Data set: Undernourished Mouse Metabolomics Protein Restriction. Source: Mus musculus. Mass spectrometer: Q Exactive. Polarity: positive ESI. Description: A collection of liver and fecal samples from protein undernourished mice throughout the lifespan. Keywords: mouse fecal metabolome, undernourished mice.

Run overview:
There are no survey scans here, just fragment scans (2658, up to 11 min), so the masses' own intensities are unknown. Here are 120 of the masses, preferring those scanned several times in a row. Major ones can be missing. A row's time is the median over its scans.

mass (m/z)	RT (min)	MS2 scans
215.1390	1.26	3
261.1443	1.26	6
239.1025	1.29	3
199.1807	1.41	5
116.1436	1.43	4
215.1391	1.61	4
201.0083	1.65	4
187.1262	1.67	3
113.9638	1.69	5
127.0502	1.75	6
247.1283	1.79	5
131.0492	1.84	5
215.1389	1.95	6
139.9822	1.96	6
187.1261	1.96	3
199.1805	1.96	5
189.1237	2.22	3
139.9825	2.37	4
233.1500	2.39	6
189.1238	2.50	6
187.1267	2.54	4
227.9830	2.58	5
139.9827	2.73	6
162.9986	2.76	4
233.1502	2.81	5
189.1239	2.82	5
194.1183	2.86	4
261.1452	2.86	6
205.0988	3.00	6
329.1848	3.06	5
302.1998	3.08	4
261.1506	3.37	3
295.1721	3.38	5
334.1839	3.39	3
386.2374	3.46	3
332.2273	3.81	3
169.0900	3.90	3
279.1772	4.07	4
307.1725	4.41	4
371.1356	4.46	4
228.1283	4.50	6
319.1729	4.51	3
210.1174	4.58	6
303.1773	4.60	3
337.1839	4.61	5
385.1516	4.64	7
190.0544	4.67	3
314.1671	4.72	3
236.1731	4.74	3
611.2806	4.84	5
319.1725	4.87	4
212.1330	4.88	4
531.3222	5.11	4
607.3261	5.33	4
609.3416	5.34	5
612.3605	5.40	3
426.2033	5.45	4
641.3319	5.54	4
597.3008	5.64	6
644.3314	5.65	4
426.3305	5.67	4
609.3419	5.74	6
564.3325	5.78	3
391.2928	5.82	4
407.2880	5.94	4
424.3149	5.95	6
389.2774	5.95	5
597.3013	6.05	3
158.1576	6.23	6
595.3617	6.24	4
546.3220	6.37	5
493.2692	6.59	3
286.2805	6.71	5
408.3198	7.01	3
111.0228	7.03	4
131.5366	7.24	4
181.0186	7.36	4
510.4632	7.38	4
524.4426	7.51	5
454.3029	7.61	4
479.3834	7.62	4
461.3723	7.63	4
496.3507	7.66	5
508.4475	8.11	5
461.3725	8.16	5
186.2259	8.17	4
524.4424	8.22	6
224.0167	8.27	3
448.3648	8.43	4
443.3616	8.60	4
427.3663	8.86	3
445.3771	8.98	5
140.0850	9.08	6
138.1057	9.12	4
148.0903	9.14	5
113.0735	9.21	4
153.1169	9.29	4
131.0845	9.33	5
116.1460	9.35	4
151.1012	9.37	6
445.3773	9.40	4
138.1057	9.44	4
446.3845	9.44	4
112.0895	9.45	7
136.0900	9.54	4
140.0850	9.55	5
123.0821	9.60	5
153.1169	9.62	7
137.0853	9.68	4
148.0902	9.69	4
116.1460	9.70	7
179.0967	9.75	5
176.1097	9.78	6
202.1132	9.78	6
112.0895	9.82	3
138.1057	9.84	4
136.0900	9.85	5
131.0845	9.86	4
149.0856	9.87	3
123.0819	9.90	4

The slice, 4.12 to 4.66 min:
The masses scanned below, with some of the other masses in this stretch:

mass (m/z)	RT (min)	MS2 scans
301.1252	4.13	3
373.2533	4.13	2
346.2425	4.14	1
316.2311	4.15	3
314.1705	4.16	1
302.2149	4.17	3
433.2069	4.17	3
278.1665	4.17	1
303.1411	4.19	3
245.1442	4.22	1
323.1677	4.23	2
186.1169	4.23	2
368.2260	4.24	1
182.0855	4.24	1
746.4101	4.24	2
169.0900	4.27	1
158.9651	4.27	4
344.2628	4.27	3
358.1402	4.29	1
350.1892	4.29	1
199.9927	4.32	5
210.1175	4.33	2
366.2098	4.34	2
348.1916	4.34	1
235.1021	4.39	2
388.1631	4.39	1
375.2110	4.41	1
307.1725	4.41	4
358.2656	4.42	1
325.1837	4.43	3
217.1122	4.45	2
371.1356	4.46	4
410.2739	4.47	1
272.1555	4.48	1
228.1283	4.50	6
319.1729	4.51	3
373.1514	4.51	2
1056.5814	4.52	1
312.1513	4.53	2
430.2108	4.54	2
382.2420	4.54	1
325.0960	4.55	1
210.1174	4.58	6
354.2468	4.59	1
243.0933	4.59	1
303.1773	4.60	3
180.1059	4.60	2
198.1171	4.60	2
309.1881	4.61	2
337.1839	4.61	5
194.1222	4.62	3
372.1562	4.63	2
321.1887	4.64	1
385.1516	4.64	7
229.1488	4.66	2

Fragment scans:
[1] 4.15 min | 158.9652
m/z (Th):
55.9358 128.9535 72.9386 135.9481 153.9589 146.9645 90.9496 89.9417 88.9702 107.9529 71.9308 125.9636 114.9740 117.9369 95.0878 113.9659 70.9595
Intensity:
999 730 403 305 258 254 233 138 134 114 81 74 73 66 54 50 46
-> Reads as salt cluster ion. (p = 0.80)

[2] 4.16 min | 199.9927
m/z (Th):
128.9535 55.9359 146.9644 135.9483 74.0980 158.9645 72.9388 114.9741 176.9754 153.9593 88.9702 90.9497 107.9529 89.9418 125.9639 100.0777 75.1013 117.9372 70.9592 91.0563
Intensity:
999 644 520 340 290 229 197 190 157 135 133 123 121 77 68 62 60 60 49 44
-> Reads as inorganic or metal-containing ion. (p = 0.80)

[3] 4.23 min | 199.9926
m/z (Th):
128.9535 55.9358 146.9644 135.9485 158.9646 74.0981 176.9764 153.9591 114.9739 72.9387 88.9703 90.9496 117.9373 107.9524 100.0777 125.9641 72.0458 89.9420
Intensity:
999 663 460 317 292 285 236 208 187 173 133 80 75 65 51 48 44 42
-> Reads as inorganic or metal-containing ion. (p = 0.80)

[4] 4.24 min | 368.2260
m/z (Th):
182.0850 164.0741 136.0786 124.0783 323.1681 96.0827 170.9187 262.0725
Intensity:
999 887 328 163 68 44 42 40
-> Tentative formulas, best first: C20H34NO3S+ 0.61. Top candidate: [M+H]+ of C20H33NO3S. If C20H34NO3S+: assigned ions: 323.1681 C18H27O3S+, 182.0850 C6H16NO3S+, 164.0741 C6H14NO2S+, 136.0786 C5H14NOS+.

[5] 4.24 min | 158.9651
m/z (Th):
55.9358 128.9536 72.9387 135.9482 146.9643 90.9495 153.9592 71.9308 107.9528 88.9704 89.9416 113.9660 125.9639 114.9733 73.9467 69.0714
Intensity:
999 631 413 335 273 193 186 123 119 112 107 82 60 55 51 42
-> Reads as salt cluster ion. (p = 0.80)

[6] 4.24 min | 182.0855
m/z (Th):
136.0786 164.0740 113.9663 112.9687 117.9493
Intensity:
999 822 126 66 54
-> Losses from the precursor: H2O to 164.0740. Fragment formulas: 164.0740 C6H14NO2S+, 136.0786 C5H14NOS+. C6H16NO3S+; most likely C6H15NO3S as [M+H]+. No structure assigned. (p = 0.90)

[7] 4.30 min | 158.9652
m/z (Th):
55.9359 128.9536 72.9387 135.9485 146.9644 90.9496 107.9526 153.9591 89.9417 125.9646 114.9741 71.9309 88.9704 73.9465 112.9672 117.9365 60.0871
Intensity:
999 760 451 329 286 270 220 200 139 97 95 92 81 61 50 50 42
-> Reads as salt cluster ion. (p = 0.80)

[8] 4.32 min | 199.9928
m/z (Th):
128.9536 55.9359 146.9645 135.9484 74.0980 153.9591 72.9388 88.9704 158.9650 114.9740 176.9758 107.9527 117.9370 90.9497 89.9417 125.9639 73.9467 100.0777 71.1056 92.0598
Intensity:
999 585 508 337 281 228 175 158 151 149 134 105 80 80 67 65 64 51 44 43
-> Reads as inorganic or metal-containing ion. (p = 0.80)

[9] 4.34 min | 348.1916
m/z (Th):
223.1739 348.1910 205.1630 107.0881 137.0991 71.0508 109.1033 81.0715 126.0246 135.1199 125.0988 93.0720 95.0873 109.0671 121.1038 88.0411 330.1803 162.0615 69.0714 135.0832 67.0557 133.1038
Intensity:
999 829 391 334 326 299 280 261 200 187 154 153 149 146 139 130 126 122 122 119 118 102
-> Losses from the precursor: H2O to 330.1803. Tentative composition C18H26N3O4+. This ion alone may not settle the call. Much of the strong signal is not assigned to this ion.

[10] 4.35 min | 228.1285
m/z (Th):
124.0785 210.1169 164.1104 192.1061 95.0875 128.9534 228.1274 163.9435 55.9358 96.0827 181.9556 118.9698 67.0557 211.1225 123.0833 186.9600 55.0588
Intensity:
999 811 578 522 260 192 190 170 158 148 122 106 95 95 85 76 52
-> Losses from the precursor: H2O to 210.1169, 2 H2O to 192.1061.

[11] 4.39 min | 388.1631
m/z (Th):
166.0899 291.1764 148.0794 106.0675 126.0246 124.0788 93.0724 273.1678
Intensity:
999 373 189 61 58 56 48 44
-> Tentative composition C18H27KN3O4+. This ion alone may not settle the call. Much of the strong signal is not assigned to this ion.

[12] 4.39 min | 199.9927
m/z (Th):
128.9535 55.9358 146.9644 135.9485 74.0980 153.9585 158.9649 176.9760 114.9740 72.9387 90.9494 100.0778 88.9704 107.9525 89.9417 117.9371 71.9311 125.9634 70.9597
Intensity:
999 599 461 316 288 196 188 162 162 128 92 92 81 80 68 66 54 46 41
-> Reads as inorganic or metal-containing ion. (p = 0.80)

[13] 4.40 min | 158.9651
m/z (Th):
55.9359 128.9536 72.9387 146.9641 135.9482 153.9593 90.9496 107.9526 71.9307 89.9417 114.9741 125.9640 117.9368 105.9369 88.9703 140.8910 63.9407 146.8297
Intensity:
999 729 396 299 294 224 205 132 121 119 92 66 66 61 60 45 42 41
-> Reads as salt cluster ion. (p = 0.80)

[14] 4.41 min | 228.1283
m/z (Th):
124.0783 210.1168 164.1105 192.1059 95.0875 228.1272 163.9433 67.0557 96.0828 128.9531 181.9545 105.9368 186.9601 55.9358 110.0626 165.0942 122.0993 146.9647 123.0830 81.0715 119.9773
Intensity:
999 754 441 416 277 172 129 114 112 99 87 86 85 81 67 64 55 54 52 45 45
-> Losses from the precursor: H2O to 210.1168, 2 H2O to 192.1059.

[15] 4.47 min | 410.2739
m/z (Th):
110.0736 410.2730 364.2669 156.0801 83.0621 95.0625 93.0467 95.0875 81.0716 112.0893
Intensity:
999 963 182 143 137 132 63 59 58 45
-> Losses from the precursor: CH2O2 to 364.2669. Small ions: 156.0801 C11H10N+.

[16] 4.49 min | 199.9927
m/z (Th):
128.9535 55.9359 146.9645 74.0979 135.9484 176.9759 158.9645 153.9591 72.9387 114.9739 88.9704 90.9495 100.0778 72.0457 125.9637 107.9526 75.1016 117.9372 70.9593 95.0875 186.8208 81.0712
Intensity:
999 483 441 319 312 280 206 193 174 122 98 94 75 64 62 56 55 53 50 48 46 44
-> Reads as inorganic or metal-containing ion. (p = 0.80)

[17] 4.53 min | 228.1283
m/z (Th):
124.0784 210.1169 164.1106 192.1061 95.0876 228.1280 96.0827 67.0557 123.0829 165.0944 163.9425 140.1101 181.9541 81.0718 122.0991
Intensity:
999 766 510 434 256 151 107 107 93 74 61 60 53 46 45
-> Losses from the precursor: H2O to 210.1169, 2 H2O to 192.1061.

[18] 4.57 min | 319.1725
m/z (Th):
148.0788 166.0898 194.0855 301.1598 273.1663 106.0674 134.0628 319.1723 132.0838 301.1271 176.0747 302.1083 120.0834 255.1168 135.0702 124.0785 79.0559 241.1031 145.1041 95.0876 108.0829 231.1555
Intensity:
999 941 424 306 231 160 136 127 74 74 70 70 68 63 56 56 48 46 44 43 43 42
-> Losses from the precursor: CH2O2 to 273.1663. Tentative composition C13H28NaO7+. This ion alone may not settle the call. Much of the strong signal is not assigned to this ion.

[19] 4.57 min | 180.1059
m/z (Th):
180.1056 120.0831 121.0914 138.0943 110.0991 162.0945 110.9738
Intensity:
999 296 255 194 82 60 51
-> Losses from the precursor: H2O to 162.0945, C2H2O to 138.0943.

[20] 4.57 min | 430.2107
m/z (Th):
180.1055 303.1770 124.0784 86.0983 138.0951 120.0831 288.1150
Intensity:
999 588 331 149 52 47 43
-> Tentative composition C21H33KN3O4+. This ion alone may not settle the call. Much of the strong signal is not assigned to this ion.

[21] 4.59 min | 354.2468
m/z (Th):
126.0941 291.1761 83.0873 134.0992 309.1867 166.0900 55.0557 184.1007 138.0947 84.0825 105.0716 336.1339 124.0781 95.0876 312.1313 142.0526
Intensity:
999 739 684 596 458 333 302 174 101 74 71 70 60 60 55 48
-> Tentative composition C19H33N2O4+. The selected precursor is its M+1 isotope peak.

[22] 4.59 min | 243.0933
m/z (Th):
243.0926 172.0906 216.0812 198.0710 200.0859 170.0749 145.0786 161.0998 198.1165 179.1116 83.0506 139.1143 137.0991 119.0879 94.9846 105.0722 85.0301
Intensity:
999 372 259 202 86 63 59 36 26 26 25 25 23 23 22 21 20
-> Losses from the precursor: HCN to 216.0812, CH3NO to 198.0710.

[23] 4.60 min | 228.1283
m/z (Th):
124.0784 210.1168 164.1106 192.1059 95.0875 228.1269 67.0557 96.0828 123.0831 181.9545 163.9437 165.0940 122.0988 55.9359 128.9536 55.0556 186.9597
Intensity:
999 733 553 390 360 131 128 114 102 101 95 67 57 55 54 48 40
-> Losses from the precursor: H2O to 210.1168, 2 H2O to 192.1059.

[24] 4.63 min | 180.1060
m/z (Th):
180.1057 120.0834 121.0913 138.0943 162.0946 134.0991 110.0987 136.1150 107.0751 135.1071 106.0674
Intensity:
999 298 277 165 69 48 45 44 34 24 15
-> Losses from the precursor: H2O to 162.0946, C2H2O to 138.0943, CO2 to 136.1150.

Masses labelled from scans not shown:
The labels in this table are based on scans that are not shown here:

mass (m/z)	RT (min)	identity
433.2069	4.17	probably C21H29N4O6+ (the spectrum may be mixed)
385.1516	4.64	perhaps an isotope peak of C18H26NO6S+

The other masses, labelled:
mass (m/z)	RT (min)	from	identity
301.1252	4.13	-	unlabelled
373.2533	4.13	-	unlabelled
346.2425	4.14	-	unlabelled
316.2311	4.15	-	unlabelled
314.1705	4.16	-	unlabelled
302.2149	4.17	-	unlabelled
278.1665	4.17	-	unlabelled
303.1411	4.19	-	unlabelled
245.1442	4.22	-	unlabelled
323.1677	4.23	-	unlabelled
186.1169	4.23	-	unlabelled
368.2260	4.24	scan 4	unlabelled
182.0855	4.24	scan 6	probably C6H15NO3S [M+H]+
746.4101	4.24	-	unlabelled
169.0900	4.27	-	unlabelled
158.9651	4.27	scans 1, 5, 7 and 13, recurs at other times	probably a salt cluster ion (perhaps background, or a peak's tail)
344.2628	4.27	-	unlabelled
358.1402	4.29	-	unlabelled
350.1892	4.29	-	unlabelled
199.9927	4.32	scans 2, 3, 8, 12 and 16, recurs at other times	probably an inorganic or metal-containing ion (perhaps background, or a peak's tail)
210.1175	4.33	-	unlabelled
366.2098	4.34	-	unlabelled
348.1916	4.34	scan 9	tentatively C18H26N3O4+ (the spectrum may be mixed)
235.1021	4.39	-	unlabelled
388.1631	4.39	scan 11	tentatively C18H27KN3O4+ (the spectrum may be mixed)
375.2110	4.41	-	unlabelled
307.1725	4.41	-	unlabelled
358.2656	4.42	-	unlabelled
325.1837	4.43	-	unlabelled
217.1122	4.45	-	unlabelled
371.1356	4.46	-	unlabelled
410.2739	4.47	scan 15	unlabelled
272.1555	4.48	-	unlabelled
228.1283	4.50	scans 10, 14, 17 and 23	unlabelled
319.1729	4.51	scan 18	tentatively C13H28NaO7+ (the spectrum may be mixed)
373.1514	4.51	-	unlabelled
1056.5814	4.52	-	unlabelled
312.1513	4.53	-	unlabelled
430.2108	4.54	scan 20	tentatively C21H33KN3O4+ (the spectrum may be mixed)
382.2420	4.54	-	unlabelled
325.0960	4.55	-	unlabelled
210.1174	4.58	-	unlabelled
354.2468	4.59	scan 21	perhaps an isotope peak of C19H33N2O4+
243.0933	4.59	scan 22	unlabelled
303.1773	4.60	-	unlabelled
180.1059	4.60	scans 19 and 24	unlabelled
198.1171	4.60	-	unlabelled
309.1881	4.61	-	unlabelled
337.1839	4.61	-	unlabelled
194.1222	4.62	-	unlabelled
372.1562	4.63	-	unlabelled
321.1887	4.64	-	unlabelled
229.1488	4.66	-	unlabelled